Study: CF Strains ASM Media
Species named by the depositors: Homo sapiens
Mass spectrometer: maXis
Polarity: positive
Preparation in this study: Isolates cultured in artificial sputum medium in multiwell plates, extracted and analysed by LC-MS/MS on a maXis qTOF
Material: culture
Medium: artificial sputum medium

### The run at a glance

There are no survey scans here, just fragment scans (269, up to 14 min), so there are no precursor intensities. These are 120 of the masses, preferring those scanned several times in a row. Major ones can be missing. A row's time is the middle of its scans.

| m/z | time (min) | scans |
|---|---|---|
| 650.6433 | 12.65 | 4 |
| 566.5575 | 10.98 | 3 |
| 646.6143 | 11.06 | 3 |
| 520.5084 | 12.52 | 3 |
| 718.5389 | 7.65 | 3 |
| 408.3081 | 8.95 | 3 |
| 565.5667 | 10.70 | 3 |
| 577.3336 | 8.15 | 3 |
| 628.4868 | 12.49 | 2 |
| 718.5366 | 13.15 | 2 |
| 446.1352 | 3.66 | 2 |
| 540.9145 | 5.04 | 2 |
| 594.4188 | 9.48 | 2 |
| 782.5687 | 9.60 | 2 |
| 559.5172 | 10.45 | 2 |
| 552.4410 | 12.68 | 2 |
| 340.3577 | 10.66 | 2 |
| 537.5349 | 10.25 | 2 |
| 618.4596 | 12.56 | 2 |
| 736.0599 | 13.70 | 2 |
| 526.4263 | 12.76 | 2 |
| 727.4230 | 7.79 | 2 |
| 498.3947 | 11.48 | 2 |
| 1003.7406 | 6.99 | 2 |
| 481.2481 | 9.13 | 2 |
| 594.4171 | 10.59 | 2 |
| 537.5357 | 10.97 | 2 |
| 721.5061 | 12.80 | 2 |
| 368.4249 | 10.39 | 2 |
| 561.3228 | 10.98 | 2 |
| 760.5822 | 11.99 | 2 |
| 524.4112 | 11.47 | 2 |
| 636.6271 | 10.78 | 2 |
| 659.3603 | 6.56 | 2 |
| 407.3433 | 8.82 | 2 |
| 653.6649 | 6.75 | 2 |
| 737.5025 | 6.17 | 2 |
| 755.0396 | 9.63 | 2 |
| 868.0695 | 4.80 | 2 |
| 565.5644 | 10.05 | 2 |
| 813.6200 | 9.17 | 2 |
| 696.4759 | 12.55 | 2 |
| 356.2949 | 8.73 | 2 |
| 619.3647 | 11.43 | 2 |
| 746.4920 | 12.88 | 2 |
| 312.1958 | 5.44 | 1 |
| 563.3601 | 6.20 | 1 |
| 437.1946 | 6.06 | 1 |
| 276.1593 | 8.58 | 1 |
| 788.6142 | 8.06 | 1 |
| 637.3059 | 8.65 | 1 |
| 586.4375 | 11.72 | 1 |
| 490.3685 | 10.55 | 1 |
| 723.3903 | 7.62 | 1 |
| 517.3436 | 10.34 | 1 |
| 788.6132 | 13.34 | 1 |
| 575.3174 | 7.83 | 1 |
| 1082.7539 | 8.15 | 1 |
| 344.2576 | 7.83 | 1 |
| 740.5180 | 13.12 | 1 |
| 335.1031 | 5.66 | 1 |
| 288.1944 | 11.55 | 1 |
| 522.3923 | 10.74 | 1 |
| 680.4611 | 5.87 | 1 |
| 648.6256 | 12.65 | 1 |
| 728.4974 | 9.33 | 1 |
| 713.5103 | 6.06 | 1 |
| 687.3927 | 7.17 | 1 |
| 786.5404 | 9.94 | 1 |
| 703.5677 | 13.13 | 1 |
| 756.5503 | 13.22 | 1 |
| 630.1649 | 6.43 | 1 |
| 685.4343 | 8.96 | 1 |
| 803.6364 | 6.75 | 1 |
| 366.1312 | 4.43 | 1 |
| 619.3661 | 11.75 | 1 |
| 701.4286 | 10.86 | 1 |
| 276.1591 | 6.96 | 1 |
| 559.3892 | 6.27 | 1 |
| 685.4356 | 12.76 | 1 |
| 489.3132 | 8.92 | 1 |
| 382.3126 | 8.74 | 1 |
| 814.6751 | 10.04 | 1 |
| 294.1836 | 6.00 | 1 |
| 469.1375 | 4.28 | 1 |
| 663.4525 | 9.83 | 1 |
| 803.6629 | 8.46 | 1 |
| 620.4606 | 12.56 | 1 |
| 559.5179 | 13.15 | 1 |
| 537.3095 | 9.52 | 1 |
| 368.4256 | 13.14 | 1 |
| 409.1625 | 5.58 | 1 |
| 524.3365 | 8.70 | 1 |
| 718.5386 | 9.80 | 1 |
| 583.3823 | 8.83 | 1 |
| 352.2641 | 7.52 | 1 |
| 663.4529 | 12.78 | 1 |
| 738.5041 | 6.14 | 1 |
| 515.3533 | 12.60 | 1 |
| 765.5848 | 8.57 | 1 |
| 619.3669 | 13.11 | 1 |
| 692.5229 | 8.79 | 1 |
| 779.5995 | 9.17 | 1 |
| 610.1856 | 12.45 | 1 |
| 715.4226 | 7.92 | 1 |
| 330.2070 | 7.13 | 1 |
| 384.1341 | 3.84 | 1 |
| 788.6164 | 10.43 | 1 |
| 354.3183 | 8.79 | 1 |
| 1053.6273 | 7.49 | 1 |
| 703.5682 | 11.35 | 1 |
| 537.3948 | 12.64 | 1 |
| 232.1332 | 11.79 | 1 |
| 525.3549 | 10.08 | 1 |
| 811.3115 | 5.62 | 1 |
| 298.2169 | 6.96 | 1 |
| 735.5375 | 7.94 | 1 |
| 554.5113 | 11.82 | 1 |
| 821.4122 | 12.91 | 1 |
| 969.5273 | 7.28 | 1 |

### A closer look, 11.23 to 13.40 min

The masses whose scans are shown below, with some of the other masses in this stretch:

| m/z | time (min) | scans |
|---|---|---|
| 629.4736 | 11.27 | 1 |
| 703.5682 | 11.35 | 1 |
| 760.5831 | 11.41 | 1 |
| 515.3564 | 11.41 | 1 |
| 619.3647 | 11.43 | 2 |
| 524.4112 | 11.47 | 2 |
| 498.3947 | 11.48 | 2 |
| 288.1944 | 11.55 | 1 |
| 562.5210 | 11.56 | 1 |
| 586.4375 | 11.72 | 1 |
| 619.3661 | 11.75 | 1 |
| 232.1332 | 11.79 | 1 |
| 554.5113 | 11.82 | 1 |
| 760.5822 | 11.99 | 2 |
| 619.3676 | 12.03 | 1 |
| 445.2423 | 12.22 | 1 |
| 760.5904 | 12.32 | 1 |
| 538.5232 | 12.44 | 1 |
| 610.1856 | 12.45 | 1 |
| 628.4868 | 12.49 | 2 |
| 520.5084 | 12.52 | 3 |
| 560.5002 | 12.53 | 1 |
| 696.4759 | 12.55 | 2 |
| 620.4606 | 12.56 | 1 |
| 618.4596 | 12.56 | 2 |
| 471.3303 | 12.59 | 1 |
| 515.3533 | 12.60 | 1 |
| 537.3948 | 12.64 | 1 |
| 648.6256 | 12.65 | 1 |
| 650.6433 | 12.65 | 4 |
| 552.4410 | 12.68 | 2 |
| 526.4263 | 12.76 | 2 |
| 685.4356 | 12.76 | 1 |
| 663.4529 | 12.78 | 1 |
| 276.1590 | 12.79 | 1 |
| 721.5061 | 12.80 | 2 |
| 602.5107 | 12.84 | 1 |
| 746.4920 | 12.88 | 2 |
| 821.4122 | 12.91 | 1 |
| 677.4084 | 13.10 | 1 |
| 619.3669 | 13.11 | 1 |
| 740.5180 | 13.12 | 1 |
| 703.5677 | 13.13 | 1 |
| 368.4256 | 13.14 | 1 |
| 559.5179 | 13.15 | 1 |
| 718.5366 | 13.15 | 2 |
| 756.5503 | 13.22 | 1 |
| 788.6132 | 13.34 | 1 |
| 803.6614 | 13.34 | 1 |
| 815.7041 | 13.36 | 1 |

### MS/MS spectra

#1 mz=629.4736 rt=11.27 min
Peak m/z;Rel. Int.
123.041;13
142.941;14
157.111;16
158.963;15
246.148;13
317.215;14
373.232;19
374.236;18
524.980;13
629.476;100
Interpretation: Tentative composition C37H66NaO6+. This scan alone may not settle the call.

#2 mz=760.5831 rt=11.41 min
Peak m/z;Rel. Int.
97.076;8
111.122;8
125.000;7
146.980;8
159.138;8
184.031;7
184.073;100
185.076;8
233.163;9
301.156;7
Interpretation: The ion is C42H83NO8P+. Confidence 0.99. Class: Glycerophospholipids.
Assigned peaks:
- 125.000 C2H6O4P+
- 159.138 C9H19O2+
- 184.073 C5H15NO4P+

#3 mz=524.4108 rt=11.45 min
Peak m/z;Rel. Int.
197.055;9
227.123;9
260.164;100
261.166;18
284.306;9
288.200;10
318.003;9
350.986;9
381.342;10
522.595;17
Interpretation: Tentative composition C34H54NO3+. Confidence 0.66.
Assigned peaks:
- 260.164 C16H22NO2+

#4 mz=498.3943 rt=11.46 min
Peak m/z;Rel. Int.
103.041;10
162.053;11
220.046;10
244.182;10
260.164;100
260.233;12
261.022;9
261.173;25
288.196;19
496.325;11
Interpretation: Tentative composition C32H52NO3+. Confidence 0.67.
Assigned peaks:
- 260.164 C16H22NO2+
- 288.196 C18H26NO2+

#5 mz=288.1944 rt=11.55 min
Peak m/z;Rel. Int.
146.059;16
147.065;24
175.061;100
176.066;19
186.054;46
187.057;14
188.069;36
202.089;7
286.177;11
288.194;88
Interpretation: The ion is C18H26NO2+. This scan alone may not settle the call.

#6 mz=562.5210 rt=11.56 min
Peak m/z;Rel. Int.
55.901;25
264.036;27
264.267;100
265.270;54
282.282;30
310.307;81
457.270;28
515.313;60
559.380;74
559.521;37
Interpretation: Cer 18:1;O2/18:2, C36H67NO3, [M+H]+; ceramide by its class-specific fragments.
Assigned peaks:
- 264.267 C18H34N+

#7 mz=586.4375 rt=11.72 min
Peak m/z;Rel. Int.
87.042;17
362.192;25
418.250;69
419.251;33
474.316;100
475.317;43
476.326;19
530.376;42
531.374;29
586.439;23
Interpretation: Tentative composition C38H56N3O2+. Confidence 0.54.
Assigned peaks:
- 418.250 C26H32N3O2+
- 474.316 C30H40N3O2+
- 476.326 C30H42N3O2+
- 530.376 C34H48N3O2+
- 586.439 precursor

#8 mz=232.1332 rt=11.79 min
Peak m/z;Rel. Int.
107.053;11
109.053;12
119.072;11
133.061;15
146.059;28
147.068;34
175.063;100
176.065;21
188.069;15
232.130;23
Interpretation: C14H18NO2+; most likely C14H17NO2 as [M+H]+. No structure assigned. Confidence 0.95.
Assigned peaks:
- 146.059 C9H8NO+
- 188.069 C11H10NO2+
Structure candidates for C14H17NO2 [M+H]+, most likely first:
- 3-hydroxy-2-pentyl-1H-quinolin-4-one, CCCCCc1nc2ccccc2c(O)c1O (in silico) 11%
- not listed 89%

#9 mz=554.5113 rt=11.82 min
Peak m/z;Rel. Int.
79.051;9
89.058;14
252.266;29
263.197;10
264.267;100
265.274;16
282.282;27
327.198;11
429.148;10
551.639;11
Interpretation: Probably Cer 34:1;O3, C34H67NO4, as [M+H]+. Confidence 0.74.
Assigned peaks:
- 264.267 C18H34N+

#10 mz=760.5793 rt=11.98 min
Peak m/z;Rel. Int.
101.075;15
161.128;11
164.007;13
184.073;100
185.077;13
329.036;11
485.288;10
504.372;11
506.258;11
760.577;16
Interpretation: Tentative composition C42H83NO8P+. This scan alone may not settle the call.

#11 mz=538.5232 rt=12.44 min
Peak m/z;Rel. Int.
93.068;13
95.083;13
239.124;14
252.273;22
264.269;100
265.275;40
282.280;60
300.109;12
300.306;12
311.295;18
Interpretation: Tentatively the lipid Cer 34:1;O2 (C34H67NO3, [M+H]+). Confidence 0.56.
Assigned peaks:
- 264.269 C18H34N+
- 282.280 C18H36NO+
- 311.295 C20H39O2+

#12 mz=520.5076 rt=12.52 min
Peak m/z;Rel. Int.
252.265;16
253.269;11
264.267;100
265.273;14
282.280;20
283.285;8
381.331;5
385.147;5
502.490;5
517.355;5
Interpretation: Cer 18:1;O2/16:0, C34H67NO3, [M+H-H2O]+; ceramide by its class-specific fragments.
Assigned peaks:
- 264.267 C18H34N+
- 282.280 C18H36NO+

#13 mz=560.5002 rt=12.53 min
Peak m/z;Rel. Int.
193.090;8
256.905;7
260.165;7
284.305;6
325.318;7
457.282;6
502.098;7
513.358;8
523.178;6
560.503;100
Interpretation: The ion is C34H67NNaO3+. This ion alone may not settle the call.

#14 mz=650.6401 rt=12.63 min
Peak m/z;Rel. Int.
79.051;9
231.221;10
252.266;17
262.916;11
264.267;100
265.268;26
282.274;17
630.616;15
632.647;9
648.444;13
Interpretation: Tentatively the lipid Cer 42:1;O2 (C42H83NO3, [M+H]+). Confidence 0.57.
Assigned peaks:
- 264.267 C18H34N+

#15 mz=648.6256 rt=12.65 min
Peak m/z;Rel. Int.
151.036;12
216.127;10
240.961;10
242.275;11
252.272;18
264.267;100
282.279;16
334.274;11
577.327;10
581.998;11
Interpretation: ceramide; Cer 18:1;O2/24:1; C42H81NO3; [M+H]+.
Assigned peaks:
- 264.267 C18H34N+
- 282.279 C18H36NO+
- 334.274 C21H36NO2+

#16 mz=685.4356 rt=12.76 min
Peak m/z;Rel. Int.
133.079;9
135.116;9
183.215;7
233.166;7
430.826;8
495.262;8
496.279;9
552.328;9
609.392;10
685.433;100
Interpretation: The ion is C42H63NaO4P+. This ion alone may not settle the call.

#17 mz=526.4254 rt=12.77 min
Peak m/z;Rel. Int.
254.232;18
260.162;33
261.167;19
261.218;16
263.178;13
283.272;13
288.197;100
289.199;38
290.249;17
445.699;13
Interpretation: Tentative composition C34H56NO3+. This scan alone may not settle the call. Some main peaks are unassigned, so the spectrum may be mixed.

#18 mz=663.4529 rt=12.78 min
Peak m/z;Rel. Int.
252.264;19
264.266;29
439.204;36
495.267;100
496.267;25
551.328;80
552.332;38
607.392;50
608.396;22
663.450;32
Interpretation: Tentatively Tris(2,4-di-tert-butylphenyl)phosphate, CC(C)(C)c1ccc(OP(=O)(Oc2ccc(C(C)(C)C)cc2C(C)(C)C)Oc2ccc(C(C)(C)C)cc2C(C)(C)C)c(C(C)(C)C)c1 or a related isomer (C42H63O4P, [M+H]+). Confidence 0.57. Class: Organic phosphoric acids and derivatives.
Assigned peaks:
- 439.204 C26H32O4P+
- 495.267 C30H40O4P+
- 551.328 C34H48O4P+
- 607.392 C38H56O4P+
- 663.450 precursor
Structure candidates for C42H63O4P [M+H]+, most likely first:
- Tris(2,4-di-tert-butylphenyl)phosphate, CC(C)(C)c1ccc(OP(=O)(Oc2ccc(C(C)(C)C)cc2C(C)(C)C)Oc2ccc(C(C)(C)C)cc2C(C)(C)C)c(C(C)(C)C)c1 43%
- tris(2,6-ditert-butylphenyl) phosphate, CC(C)(C)c1cccc(C(C)(C)C)c1OP(=O)(Oc1c(C(C)(C)C)cccc1C(C)(C)C)Oc1c(C(C)(C)C)cccc1C(C)(C)C 5%
- tris(2,5-ditert-butylphenyl) phosphate, CC(C)(C)c1ccc(C(C)(C)C)c(OP(=O)(Oc2cc(C(C)(C)C)ccc2C(C)(C)C)Oc2cc(C(C)(C)C)ccc2C(C)(C)C)c1 3%
- not listed 49%

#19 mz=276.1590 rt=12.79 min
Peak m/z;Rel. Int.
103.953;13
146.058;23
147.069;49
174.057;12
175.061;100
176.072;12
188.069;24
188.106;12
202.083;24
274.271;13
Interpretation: C16H22NO3+; most likely C16H21NO3 as [M+H]+. No structure assigned.

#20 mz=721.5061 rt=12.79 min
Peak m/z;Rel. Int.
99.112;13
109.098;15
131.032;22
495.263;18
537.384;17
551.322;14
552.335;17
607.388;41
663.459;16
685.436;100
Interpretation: Tentative composition C44H70N2O4P+. This ion alone may not settle the call.

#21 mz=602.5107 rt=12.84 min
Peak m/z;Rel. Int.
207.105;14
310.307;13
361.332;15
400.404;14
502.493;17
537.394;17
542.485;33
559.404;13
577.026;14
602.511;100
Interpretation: Tentative composition C36H69NNaO4+. This ion alone may not settle the call.

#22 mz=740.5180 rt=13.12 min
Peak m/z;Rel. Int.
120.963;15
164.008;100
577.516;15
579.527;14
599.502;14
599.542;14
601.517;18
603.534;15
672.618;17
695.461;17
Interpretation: Tentative composition C39H76NNaO8P+. This scan alone may not settle the call. Confidence 0.78.
Assigned peaks:
- 164.008 C2H8NNaO4P+
- 599.502 C37H68NaO4+
- 601.517 C37H70NaO4+
- 603.534 C37H72NaO4+
- 695.461 C37H69NaO8P+

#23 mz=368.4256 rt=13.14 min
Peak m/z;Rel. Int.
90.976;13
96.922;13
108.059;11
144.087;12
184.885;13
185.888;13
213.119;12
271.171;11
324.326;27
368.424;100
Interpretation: Tentative composition C25H54N+. This scan alone may not settle the call. Some main peaks are unassigned, so the spectrum may be mixed.

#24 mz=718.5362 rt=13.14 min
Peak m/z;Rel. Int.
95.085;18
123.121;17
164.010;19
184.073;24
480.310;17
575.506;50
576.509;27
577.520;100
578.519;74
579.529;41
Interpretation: The ion is C39H77NO8P+. Confidence 0.95.
Assigned peaks:
- 95.085 C7H11+
- 164.010 C4H7NO4P+
- 184.073 C5H15NO4P+
- 480.310 C23H47NO7P+
- 575.506 C37H67O4+
- 576.509 C33H71NO4P+
- 577.520 C37H69O4+

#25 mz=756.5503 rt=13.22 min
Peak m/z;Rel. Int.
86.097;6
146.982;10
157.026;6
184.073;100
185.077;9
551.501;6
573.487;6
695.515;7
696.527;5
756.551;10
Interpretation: Probably PC 34:3, C42H78NO8P, as [M+H]+. Confidence 0.74.
Assigned peaks:
- 86.097 C5H12N+
- 157.026 C3H10O5P+
- 184.073 C5H15NO4P+
- 551.501 C35H67O4+
- 573.487 C37H65O4+
- 696.527 C40H75NO6P+
- 756.551 precursor

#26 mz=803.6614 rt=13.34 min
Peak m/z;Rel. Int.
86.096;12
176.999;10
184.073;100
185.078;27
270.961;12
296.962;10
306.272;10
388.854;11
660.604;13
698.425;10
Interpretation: Tentative composition C45H92N2O7P+.
Assigned peaks:
- 86.096 C5H12N+
- 184.073 C5H15NO4P+
- 660.604 C39H83NO4P+

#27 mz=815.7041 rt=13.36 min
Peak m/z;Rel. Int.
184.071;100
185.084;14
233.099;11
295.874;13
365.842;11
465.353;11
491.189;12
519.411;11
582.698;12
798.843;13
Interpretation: Tentative composition C47H96N2O6P+.

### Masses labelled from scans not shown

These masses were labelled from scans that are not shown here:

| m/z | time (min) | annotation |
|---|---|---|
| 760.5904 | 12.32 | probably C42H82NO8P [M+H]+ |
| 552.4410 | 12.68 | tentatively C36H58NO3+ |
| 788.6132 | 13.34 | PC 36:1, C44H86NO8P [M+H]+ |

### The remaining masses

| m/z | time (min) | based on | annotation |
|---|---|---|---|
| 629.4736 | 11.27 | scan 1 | tentatively C37H66NaO6+ |
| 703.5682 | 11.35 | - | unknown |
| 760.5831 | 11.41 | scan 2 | C42H83NO8P+ |
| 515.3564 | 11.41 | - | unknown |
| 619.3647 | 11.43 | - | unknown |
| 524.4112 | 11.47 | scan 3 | tentatively C34H54NO3+ |
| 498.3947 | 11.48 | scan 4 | tentatively C32H52NO3+ |
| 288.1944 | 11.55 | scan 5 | probably C18H26NO2+ |
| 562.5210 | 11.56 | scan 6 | Cer 18:1;O2/18:2, C36H67NO3 [M+H]+ |
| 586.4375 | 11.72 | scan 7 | tentatively C38H56N3O2+ |
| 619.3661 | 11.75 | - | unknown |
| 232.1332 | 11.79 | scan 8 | probably C14H17NO2 [M+H]+ |
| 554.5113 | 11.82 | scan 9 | likely Cer 34:1;O3, C34H67NO4 [M+H]+ |
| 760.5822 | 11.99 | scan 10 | tentatively C42H83NO8P+ |
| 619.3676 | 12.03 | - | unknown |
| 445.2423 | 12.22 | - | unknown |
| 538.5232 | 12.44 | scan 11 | tentatively Cer 34:1;O2, C34H67NO3 [M+H]+ |
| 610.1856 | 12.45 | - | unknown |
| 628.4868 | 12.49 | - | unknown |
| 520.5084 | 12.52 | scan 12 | Cer 18:1;O2/16:0, C34H67NO3 [M+H-H2O]+ |
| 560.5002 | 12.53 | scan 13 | probably C34H67NNaO3+ |
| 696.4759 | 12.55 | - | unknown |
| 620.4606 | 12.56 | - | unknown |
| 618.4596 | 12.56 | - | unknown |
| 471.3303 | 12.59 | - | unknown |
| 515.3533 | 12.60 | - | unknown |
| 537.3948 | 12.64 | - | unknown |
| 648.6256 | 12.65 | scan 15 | Cer 18:1;O2/24:1, C42H81NO3 [M+H]+ |
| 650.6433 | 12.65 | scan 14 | tentatively Cer 42:1;O2, C42H83NO3 [M+H]+ |
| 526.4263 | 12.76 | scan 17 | tentatively C34H56NO3+ (the spectrum may be mixed) |
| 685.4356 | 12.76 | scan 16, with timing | probably [M+Na]+ of the molecule that gives 663.4529 (tentatively Tris(2,4-di-tert-butylphenyl)phosphate or an isomer), usually a lab contaminant |
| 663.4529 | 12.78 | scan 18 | tentatively Tris(2,4-di-tert-butylphenyl)phosphate or an isomer, C42H63O4P [M+H]+, usually a lab contaminant |
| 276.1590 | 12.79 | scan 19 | probably C16H21NO3 [M+H]+ |
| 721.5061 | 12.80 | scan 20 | tentatively C44H70N2O4P+ |
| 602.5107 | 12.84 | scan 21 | tentatively C36H69NNaO4+ |
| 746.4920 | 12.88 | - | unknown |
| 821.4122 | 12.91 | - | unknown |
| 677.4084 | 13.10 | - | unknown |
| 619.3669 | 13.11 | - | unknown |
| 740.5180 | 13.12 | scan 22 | tentatively C39H76NNaO8P+ |
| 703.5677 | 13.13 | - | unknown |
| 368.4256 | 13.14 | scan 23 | tentatively C25H54N+ (the spectrum may be mixed) |
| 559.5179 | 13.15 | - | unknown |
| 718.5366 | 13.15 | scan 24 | C39H77NO8P+ |
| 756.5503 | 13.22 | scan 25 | likely PC 34:3, C42H78NO8P [M+H]+ |
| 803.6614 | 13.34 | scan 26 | tentatively C45H92N2O7P+ |
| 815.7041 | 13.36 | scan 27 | tentatively C47H96N2O6P+ |

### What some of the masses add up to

- At 12.78 min, 2 masses probably come from one molecule, tentatively Tris(2,4-di-tert-butylphenyl)phosphate or an isomer (C42H63O4P), usually a lab contaminant: 663.4529 [M+H]+ and 685.4356 [M+Na]+.